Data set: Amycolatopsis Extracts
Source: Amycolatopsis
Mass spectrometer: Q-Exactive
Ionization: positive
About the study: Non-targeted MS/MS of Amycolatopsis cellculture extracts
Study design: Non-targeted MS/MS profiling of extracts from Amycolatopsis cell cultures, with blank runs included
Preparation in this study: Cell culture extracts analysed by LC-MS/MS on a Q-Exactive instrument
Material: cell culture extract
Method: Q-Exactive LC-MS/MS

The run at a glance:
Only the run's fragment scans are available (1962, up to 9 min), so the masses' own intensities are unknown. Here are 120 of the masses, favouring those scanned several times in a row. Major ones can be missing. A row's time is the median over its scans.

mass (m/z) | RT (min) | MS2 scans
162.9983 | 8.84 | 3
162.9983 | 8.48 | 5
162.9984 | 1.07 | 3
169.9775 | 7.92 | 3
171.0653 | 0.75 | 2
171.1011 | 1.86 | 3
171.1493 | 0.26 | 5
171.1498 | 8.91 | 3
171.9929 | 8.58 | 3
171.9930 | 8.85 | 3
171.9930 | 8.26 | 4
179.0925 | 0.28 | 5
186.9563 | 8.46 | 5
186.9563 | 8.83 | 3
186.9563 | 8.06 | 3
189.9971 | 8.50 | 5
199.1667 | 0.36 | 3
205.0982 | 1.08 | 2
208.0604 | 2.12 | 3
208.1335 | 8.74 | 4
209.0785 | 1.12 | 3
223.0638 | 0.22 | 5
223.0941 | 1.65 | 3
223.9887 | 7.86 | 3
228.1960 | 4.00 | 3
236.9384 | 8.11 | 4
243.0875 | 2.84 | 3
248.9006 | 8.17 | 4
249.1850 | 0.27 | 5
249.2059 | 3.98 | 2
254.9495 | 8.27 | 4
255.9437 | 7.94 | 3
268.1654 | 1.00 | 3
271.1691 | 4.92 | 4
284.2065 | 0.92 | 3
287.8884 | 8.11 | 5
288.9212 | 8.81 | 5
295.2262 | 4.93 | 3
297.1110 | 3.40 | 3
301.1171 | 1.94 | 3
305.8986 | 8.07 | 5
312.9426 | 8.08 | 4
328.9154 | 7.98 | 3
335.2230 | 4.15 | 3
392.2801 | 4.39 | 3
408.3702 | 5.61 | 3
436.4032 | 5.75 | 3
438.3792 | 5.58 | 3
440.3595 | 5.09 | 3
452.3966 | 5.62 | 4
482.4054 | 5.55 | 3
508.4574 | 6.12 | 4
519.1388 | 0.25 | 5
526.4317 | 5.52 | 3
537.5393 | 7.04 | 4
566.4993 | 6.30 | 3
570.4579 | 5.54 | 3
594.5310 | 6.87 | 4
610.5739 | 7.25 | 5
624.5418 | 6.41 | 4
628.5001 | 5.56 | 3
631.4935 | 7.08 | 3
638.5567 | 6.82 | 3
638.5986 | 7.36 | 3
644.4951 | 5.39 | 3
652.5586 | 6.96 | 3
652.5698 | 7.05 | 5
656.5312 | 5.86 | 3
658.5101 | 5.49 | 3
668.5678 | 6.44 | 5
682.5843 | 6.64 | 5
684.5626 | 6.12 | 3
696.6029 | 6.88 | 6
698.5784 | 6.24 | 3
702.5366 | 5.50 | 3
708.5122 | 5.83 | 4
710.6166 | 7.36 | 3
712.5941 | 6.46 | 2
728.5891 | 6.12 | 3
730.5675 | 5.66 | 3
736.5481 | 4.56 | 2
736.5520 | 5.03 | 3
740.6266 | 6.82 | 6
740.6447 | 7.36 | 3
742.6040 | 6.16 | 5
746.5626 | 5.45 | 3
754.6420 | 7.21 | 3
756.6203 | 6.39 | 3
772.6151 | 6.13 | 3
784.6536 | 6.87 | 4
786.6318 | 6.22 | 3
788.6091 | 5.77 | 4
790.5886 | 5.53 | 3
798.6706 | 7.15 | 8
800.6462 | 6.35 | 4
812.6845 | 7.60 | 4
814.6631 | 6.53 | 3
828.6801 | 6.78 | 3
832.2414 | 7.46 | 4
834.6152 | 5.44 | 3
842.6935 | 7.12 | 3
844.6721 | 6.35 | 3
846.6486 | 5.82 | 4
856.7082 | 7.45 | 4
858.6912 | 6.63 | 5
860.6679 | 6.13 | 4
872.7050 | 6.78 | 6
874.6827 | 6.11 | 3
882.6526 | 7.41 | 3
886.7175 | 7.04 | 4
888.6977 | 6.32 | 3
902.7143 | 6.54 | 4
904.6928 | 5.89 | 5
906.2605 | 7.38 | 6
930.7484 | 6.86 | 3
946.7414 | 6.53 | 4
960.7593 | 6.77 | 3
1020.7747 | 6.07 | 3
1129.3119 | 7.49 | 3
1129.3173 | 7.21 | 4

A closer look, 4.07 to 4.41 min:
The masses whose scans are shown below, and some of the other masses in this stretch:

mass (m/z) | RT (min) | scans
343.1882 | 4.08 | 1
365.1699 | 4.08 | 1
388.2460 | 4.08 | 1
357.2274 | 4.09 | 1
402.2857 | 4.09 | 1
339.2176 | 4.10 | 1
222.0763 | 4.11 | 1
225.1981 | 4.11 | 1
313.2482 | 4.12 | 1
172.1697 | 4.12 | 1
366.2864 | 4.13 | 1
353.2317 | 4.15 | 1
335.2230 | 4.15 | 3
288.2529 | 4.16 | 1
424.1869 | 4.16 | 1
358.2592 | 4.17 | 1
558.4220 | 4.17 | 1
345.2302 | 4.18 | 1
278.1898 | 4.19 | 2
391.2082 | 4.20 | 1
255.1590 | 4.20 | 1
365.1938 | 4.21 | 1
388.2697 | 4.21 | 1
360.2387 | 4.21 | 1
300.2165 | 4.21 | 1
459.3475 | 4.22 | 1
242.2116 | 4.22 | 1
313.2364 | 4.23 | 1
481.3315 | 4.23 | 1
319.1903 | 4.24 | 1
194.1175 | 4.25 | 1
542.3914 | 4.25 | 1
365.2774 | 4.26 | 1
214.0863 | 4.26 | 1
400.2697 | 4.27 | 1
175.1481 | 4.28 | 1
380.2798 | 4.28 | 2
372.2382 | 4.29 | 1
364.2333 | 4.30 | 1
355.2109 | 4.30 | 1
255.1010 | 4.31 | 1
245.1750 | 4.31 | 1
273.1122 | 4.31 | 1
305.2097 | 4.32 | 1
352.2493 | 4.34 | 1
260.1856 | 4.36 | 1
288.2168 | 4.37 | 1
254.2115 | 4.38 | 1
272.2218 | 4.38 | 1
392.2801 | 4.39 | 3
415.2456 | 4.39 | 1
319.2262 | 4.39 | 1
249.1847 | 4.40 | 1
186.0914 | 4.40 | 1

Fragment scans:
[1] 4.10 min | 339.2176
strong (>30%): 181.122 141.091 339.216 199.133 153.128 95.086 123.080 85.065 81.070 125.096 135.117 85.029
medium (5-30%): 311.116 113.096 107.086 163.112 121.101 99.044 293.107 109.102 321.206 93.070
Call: Ion formula C19H31O5+; adduct and structure open.
Peak assignments: 81.070: C6H9+; 85.029: C4H5O2+; 85.065: C5H9O+; 93.070: C7H9+; 95.086: C7H11+; 99.044: C5H7O2+; 107.086: C8H11+; 109.102: C8H13+; 113.096: C7H13O+; 121.101: C9H13+; 123.080: C8H11O+; 125.096: C8H13O+; 135.117: C10H15+; 141.091: C8H13O2+ loss of C11H18O3; 153.128: C10H17O+ loss of C9H14O4; 163.112: C11H15O+ loss of C8H16O4; 181.122: C11H17O2+ loss of C8H14O3; 199.133: C11H19O3+ loss of C8H12O2; 321.206: C19H29O4+ loss of H2O; 339.216: precursor

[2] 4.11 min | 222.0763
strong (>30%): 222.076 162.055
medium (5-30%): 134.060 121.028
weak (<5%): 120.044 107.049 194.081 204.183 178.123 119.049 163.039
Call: Ion C11H12NO4+, likely [M+H]+ of C11H11NO4; structure open.
Peak assignments: 107.049: C7H7O+ loss of C4H5NO3; 120.044: C7H6NO+ loss of C4H6O3; 121.028: C7H5O2+ loss of C4H7NO2; 134.060: C8H8NO+ loss of C3H4O3; 162.055: C9H8NO2+ loss of C2H4O2; 194.081: C10H12NO3+ loss of CO; 222.076: precursor
Chance of each structure for C11H11NO4 [M+H]+: methyl-2-(2'-hydroxyphenyl)-2-oxazoline-, COC(=O)C1COC(c2ccccc2O)=N1 0.21; COC(=O)C1COC(c2ccc(O)cc2)=N1 0.11; other 0.68

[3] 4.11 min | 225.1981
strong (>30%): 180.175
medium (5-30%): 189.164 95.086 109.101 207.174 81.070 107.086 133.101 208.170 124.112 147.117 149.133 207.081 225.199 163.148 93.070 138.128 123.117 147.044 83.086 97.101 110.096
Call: Ion formula C13H25N2O+; adduct and structure open.
Peak assignments: 81.070: C6H9+ loss of C7H16N2O; 83.086: C6H11+ loss of C7H14N2O; 93.070: C7H9+ loss of C6H16N2O; 95.086: C7H11+ loss of C6H14N2O; 97.101: C7H13+ loss of C6H12N2O; 107.086: C8H11+ loss of C5H14N2O; 109.101: C8H13+ loss of C5H12N2O; 110.096: C7H12N+ loss of C6H13NO; 123.117: C9H15+ loss of C4H10N2O; 124.112: C8H14N+ loss of C5H11NO; 133.101: C10H13+; 138.128: C9H16N+ loss of C4H9NO; 147.117: C11H15+; 149.133: C11H17+ loss of C2H8N2O; 163.148: C12H19+ loss of CH6N2O; 180.175: C12H22N+ loss of CH3NO; 208.170: C13H22NO+ loss of NH3; 225.199: precursor

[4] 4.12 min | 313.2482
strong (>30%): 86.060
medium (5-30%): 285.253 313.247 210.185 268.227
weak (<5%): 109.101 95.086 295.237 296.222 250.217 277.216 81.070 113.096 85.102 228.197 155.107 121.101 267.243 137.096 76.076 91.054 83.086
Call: Ion formula C17H33N2O3+; adduct and structure open.
Peak assignments: 86.060: C4H8NO+; 109.101: C8H13+; 210.185: C13H24NO+ loss of C4H9NO2; 268.227: C16H30NO2+ loss of CH3NO; 285.253: C16H33N2O2+ loss of CO; 313.247: precursor

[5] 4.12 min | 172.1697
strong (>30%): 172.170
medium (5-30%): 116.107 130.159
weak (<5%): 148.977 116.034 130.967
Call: Ion C10H22NO+, likely [M+H]+ of C10H21NO; structure open.
Peak assignments: 116.107: C6H14NO+ loss of C4H8; 130.159: C8H20N+ loss of C2H2O; 172.170: precursor
Chance of each structure for C10H21NO [M+H]+: N,N-Dibutylacetamide, CCCCN(CCCC)C(C)=O 0.17; other 0.83

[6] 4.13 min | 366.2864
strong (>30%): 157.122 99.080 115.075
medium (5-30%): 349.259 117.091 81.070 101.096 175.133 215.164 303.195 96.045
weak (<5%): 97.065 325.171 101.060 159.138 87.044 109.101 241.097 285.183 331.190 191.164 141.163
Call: Ion C18H40NO6+, likely [M+NH4]+ of C18H36O6; structure open.
Peak assignments: 81.070: C6H9+; 97.065: C6H9O+; 99.080: C6H11O+; 101.096: C6H13O+; 115.075: C6H11O2+; 117.091: C6H13O2+; 157.122: C9H17O2+; 175.133: C9H19O3+ loss of C9H21NO3; 349.259: C18H37O6+ loss of NH3
Chance of each structure for C18H36O6 [M+NH4]+: C=CCOCC(C)OCC(C)OCC(C)OCC(C)OCC(C)O 0.17; CC1COC(C)COC(C)COC(C)COC(C)COC(C)CO1 0.11; 1,5,9,13,17,21-hexaoxacyclotetracosane, C1COCCCOCCCOCCCOCCCOCCCOC1 0.07; C=CCOC(C)COC(C)COC(C)COC(C)COC(C)CO 0.04; other 0.61

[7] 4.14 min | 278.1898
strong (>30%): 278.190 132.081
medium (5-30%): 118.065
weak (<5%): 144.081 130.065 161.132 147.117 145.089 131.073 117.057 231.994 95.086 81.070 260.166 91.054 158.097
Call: Ion formula C20H24N+; adduct and structure open.
Peak assignments: 118.065: C8H8N+ loss of C12H16; 130.065: C9H8N+ loss of C11H16; 132.081: C9H10N+ loss of C11H14; 144.081: C10H10N+ loss of C10H14; 278.190: precursor

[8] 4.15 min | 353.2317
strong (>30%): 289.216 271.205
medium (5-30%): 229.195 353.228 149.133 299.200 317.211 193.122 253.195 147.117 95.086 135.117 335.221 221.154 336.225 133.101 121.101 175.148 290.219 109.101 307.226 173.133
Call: Ion formula C20H33O5+; adduct and structure open.
Peak assignments: 95.086: C7H11+; 109.101: C8H13+; 121.101: C9H13+; 133.101: C10H13+; 135.117: C10H15+; 147.117: C11H15+; 149.133: C11H17+; 173.133: C13H17+ loss of C7H16O5; 175.148: C13H19+ loss of C7H14O5; 193.122: C12H17O2+ loss of C8H16O3; 221.154: C14H21O2+ loss of C6H12O3; 229.195: C17H25+ loss of C3H8O5; 253.195: C19H25+; 271.205: C19H27O+; 289.216: C19H29O2+ loss of CH2O2 + H2O; 299.200: C20H27O2+ loss of 3 H2O; 307.226: C19H31O3+ loss of CH2O2; 317.211: C20H29O3+ loss of 2 H2O; 335.221: C20H31O4+ loss of H2O

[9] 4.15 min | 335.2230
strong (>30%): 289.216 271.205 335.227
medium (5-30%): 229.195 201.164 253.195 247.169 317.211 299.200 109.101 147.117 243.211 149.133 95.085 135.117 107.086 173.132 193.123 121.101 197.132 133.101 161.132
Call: Ion formula C20H31O4+; adduct and structure open.
Peak assignments: 95.085: C7H11+; 107.086: C8H11+; 109.101: C8H13+; 121.101: C9H13+; 133.101: C10H13+; 135.117: C10H15+; 147.117: C11H15+ loss of C9H16O4; 149.133: C11H17+ loss of C9H14O4; 161.132: C12H17+ loss of C8H14O4; 173.132: C13H17+ loss of C7H14O4; 193.123: C12H17O2+ loss of C8H14O2; 201.164: C15H21+ loss of C5H10O4; 229.195: C17H25+ loss of C3H6O4; 243.211: C18H27+ loss of C2H4O4; 247.169: C16H23O2+ loss of C4H8O2; 253.195: C19H25+; 271.205: C19H27O+ loss of CH2O2 + H2O; 289.216: C19H29O2+ loss of CH2O2; 299.200: C20H27O2+ loss of 2 H2O; 317.211: C20H29O3+ loss of H2O

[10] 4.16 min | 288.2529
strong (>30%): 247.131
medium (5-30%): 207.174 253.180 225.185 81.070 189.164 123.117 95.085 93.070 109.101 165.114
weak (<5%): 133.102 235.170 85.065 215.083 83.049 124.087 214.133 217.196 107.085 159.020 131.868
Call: Fragments with one fitting formula: 81.070 C6H9+. No confident formula. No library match.

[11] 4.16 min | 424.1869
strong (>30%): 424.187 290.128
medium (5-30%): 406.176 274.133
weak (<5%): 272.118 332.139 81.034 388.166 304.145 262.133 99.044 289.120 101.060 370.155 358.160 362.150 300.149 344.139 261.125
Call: Ion formula probably C23H26N3O5+.
Peak assignments: 81.034: C5H5O+; 272.118: C18H14N3+ loss of C5H12O5; 274.133: C18H16N3+ loss of C5H10O5; 290.128: C18H16N3O+ loss of C5H10O4; 332.139: C20H18N3O2+ loss of C3H8O3; 406.176: C23H24N3O4+ loss of H2O; 424.187: precursor

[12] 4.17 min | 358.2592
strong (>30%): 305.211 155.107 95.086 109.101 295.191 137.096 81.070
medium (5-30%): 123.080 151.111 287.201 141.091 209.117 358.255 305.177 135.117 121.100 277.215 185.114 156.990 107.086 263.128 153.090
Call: Ion formula probably C19H36NO5+.
Peak assignments: 81.070: C6H9+; 95.086: C7H11+; 107.086: C8H11+; 109.101: C8H13+; 121.100: C9H13+; 123.080: C8H11O+; 135.117: C10H15+; 137.096: C9H13O+; 141.091: C8H13O2+; 151.111: C10H15O+; 153.090: C9H13O2+; 155.107: C9H15O2+; 277.215: C18H29O2+; 287.201: C19H27O2+; 295.191: C17H27O4+; 305.211: C19H29O3+ loss of 2 H2O + NH3; 358.255: precursor

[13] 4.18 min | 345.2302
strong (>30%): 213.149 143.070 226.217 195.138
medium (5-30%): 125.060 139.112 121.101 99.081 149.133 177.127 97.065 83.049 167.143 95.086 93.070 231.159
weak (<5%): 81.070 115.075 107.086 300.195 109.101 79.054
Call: Ion C22H30N2Na+, likely [M+Na]+ of C22H30N2; structure open. Another ion of the same compound would help confirm this.
Peak assignments: 81.070: C6H9+; 93.070: C7H9+; 95.086: C7H11+; 121.101: C9H13+; 143.070: C8H10NNa+•; 149.133: C11H17+ loss of C11H13N2Na; 213.149: C13H20NNa+•

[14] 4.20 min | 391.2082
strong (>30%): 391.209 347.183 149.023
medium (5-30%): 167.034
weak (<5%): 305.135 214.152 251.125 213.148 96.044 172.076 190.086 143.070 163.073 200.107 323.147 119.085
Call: Ion formula probably C20H32NaO6+. Another ion of the same compound would help confirm this.
Peak assignments: 149.023: C8H5O3+; 167.034: C8H7O4+; 347.183: C18H28NaO5+ loss of C2H4O; 391.209: precursor

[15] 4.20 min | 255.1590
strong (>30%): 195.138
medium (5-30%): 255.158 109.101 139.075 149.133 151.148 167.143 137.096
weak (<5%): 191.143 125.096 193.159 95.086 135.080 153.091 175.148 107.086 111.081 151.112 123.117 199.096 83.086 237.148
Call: Ion formula C14H23O4+; adduct and structure open.
Peak assignments: 109.101: C8H13+ loss of C6H10O4; 125.096: C8H13O+ loss of C6H10O3; 137.096: C9H13O+ loss of C5H10O3; 139.075: C8H11O2+ loss of C6H12O2; 149.133: C11H17+ loss of C3H6O4; 151.148: C11H19+ loss of C3H4O4; 167.143: C11H19O+ loss of C3H4O3; 191.143: C13H19O+ loss of CH2O2 + H2O; 193.159: C13H21O+ loss of CH2O3; 195.138: C12H19O2+ loss of C2H4O2; 255.158: precursor

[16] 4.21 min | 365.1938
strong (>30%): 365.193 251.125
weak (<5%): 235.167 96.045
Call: Ion formula probably C18H30NaO6+.
Peak assignments: 251.125: C12H20NaO4+ loss of C6H10O2; 365.193: precursor

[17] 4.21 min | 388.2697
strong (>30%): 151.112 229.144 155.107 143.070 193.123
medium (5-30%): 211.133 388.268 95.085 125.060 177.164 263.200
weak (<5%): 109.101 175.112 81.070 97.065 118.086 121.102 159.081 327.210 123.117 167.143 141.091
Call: Ion formula probably C20H38NO6+.
Peak assignments: 95.085: C7H11+; 125.060: C7H9O2+; 143.070: C7H11O3+; 151.112: C10H15O+; 155.107: C9H15O2+; 177.164: C13H21+; 193.123: C12H17O2+; 211.133: C12H19O3+ loss of C8H19NO3; 229.144: C12H21O4+ loss of C8H17NO2; 263.200: C17H27O2+; 388.268: precursor

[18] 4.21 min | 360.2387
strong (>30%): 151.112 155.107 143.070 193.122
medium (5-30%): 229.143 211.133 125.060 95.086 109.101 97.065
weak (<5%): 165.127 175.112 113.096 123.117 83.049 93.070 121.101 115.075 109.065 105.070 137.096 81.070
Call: Ion formula probably C18H34NO6+. This spectrum alone may not be enough to confirm it.
Peak assignments: 95.086: C7H11+; 97.065: C6H9O+; 109.101: C8H13+; 125.060: C7H9O2+; 143.070: C7H11O3+; 151.112: C10H15O+; 155.107: C9H15O2+; 165.127: C11H17O+ loss of C7H17NO5; 175.112: C12H15O+; 193.122: C12H17O2+; 211.133: C12H19O3+ loss of C6H15NO3; 229.143: C12H21O4+ loss of C6H13NO2

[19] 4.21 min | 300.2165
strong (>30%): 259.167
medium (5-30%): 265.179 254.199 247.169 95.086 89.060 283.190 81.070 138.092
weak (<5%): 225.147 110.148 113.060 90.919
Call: Ion formula probably C16H30NO4+. This spectrum alone may not be enough to confirm it. Much of the strong signal is not assigned to this ion.

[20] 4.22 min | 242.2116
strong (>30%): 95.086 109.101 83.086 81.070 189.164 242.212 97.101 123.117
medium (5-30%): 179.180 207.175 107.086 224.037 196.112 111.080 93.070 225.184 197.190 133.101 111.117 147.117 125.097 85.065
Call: Ion formula C14H28NO2+; adduct and structure open.
Peak assignments: 81.070: C6H9+ loss of C8H19NO2; 83.086: C6H11+ loss of C8H17NO2; 85.065: C5H9O+ loss of C9H19NO; 93.070: C7H9+; 95.086: C7H11+ loss of C7H17NO2; 97.101: C7H13+ loss of C7H15NO2; 107.086: C8H11+; 109.101: C8H13+ loss of C6H15NO2; 111.080: C7H11O+ loss of C7H17NO; 111.117: C8H15+ loss of C6H13NO2; 123.117: C9H15+ loss of C5H13NO2; 125.097: C8H13O+ loss of C6H15NO; 133.101: C10H13+; 147.117: C11H15+; 179.180: C13H23+ loss of CH5NO2; 189.164: C14H21+ loss of 2 H2O + NH3; 197.190: C13H25O+ loss of CH3NO; 207.175: C14H23O+ loss of H2O + NH3; 225.184: C14H25O2+ loss of NH3; 242.212: precursor

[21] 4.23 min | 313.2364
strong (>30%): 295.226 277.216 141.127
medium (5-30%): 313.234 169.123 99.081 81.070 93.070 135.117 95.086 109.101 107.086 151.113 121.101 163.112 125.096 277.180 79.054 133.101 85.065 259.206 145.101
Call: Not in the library, but it fragments like FA 18:2;O offset by +15.9949 = +O. So [M+H]+ of C18H32O4. The link is tentative.
Peak assignments: 79.054: C6H7+; 81.070: C6H9+; 93.070: C7H9+; 95.086: C7H11+; 99.081: C6H11O+; 107.086: C8H11+; 109.101: C8H13+; 121.101: C9H13+ loss of C9H20O4; 125.096: C8H13O+ loss of C10H20O3; 133.101: C10H13+; 135.117: C10H15+ loss of C8H18O4; 145.101: C11H13+; 151.113: C10H15O+ loss of C8H18O3; 163.112: C11H15O+; 169.123: C10H17O2+ loss of C8H16O2; 259.206: C18H27O+ loss of 3 H2O; 277.216: C18H29O2+ loss of 2 H2O; 295.226: C18H31O3+ loss of H2O

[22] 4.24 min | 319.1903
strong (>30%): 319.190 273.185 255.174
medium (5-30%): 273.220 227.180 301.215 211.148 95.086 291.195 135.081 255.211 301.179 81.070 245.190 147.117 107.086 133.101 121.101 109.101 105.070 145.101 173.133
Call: Ion formula C19H27O4+; adduct and structure open.
Peak assignments: 81.070: C6H9+; 95.086: C7H11+; 105.070: C8H9+; 107.086: C8H11+; 109.101: C8H13+; 121.101: C9H13+ loss of C10H14O4; 133.101: C10H13+ loss of C9H14O4; 135.081: C9H11O+ loss of C10H16O3; 145.101: C11H13+ loss of C8H14O4; 147.117: C11H15+ loss of C8H12O4; 173.133: C13H17+ loss of C6H10O4; 211.148: C16H19+ loss of C3H8O4; 227.180: C17H23+ loss of C2H4O4; 245.190: C17H25O+ loss of C2H2O3; 255.174: C18H23O+ loss of CH2O2 + H2O; 273.185: C18H25O2+ loss of CH2O2; 291.195: C18H27O3+ loss of CO; 301.179: C19H25O3+ loss of H2O; 319.190: precursor

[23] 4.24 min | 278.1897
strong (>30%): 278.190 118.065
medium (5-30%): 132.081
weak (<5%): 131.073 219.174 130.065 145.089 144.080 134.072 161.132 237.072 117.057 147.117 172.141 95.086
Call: Ion formula C20H24N+; adduct and structure open.
Peak assignments: 118.065: C8H8N+ loss of C12H16; 130.065: C9H8N+ loss of C11H16; 132.081: C9H10N+ loss of C11H14; 278.190: precursor

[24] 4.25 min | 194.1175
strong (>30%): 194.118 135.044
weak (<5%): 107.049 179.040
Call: Ion formula C11H16NO2+; adduct and structure open.
Peak assignments: 107.049: C7H7O+ loss of C4H9NO; 135.044: C8H7O2+ loss of C3H9N; 194.118: precursor

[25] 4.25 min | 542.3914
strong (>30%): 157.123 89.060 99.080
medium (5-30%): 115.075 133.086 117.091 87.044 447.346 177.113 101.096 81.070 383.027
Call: Fragments with one fitting formula: 89.060 C4H9O2+, 87.044 C4H7O2+, 81.070 C6H9+. Ranked ion formulas (unconfirmed): C26H56NO10+ 0.35. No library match.

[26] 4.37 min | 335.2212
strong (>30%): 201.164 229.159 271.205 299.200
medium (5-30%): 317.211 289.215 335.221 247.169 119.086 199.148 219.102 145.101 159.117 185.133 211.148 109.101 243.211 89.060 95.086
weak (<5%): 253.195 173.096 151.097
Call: Ion formula C20H31O4+; adduct and structure open.
Peak assignments: 95.086: C7H11+; 109.101: C8H13+; 119.086: C9H11+; 145.101: C11H13+ loss of C9H18O4; 151.097: C6H15O4+ loss of C14H16; 159.117: C12H15+ loss of C8H16O4; 173.096: C12H13O+ loss of C8H18O3; 185.133: C14H17+ loss of C6H14O4; 199.148: C15H19+ loss of C5H12O4; 201.164: C15H21+ loss of C5H10O4; 219.102: C13H15O3+ loss of C7H16O; 229.159: C16H21O+ loss of C4H10O3; 243.211: C18H27+ loss of C2H4O4; 247.169: C16H23O2+ loss of C4H8O2; 253.195: C19H25+; 271.205: C19H27O+ loss of CH2O2 + H2O; 289.215: C19H29O2+ loss of CH2O2; 299.200: C20H27O2+ loss of 2 H2O; 317.211: C20H29O3+ loss of H2O; 335.221: precursor

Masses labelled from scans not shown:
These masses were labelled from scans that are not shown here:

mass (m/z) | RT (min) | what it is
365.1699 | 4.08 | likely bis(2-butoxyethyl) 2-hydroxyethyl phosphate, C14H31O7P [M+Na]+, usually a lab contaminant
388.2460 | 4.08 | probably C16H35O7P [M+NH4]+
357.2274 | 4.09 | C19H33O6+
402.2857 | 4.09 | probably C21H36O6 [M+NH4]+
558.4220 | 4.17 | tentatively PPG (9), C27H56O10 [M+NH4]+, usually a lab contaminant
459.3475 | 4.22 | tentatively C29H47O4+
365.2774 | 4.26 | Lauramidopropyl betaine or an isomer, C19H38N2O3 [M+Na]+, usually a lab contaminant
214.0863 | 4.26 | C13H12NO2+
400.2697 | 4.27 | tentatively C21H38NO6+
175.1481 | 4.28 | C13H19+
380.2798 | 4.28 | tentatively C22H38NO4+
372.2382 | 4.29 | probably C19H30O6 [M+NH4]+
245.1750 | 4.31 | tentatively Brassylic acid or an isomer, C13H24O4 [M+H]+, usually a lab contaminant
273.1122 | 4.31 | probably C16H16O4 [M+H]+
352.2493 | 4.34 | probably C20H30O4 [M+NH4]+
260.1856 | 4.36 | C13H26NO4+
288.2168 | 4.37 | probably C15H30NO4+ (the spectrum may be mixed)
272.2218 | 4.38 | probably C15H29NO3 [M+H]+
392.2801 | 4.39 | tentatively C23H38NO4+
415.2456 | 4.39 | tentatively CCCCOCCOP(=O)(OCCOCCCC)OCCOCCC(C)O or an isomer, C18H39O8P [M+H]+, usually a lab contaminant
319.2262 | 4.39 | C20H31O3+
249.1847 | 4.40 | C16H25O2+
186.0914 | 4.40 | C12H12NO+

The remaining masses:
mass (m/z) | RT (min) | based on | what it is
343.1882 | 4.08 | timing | probably [M+H]+ of the molecule that gives 365.1699 (likely bis(2-butoxyethyl) 2-hydroxyethyl phosphate), usually a lab contaminant
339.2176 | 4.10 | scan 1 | C19H31O5+
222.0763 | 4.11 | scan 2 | probably C11H11NO4 [M+H]+
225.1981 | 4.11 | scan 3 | C13H25N2O+
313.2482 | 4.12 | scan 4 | C17H33N2O3+
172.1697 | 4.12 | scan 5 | probably C10H21NO [M+H]+
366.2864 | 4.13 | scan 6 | probably C18H36O6 [M+NH4]+
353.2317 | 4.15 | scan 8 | C20H33O5+
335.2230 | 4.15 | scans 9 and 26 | C20H31O4+
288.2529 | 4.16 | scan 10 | unassigned
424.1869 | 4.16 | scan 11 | tentatively C23H26N3O5+
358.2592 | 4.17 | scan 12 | tentatively C19H36NO5+
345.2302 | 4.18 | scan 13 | probably C22H30N2 [M+Na]+
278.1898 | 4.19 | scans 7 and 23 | C20H24N+
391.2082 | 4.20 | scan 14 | tentatively C20H32NaO6+
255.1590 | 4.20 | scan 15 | C14H23O4+
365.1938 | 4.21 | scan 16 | tentatively C18H30NaO6+
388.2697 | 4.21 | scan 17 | tentatively C20H38NO6+
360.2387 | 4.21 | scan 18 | tentatively C18H34NO6+
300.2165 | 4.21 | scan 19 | tentatively C16H30NO4+ (the spectrum may be mixed)
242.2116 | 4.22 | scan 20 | C14H28NO2+
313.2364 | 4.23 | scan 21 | probably C18H32O4 [M+H]+
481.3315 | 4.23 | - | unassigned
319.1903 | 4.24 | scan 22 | C19H27O4+
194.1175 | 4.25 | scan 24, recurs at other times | C11H16NO2+ (perhaps background, or a peak's tail)
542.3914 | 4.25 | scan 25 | unassigned
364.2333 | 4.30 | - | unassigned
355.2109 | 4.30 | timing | probably [M+H]+ of the molecule that gives 372.2382 (C19H30O6)
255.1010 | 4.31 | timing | probably [M+H-H2O]+ of the molecule that gives 273.1122 (C16H16O4)
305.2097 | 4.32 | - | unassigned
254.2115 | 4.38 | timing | probably [M+H-H2O]+ of the molecule that gives 272.2218 (C15H29NO3)

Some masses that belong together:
- At 4.08 min, 2 masses probably come from one molecule, likely bis(2-butoxyethyl) 2-hydroxyethyl phosphate (C14H31O7P), usually a lab contaminant: 365.1699 [M+Na]+ and 343.1882 [M+H]+.
- At 4.29 min, 2 masses probably come from one molecule, C19H30O6: 372.2382 [M+NH4]+ and 355.2109 [M+H]+.
- At 4.31 min, 2 masses probably come from one molecule, C16H16O4: 273.1122 [M+H]+ and 255.1010 [M+H-H2O]+.
- At 4.38 min, 2 masses probably come from one molecule, C15H29NO3: 272.2218 [M+H]+ and 254.2115 [M+H-H2O]+.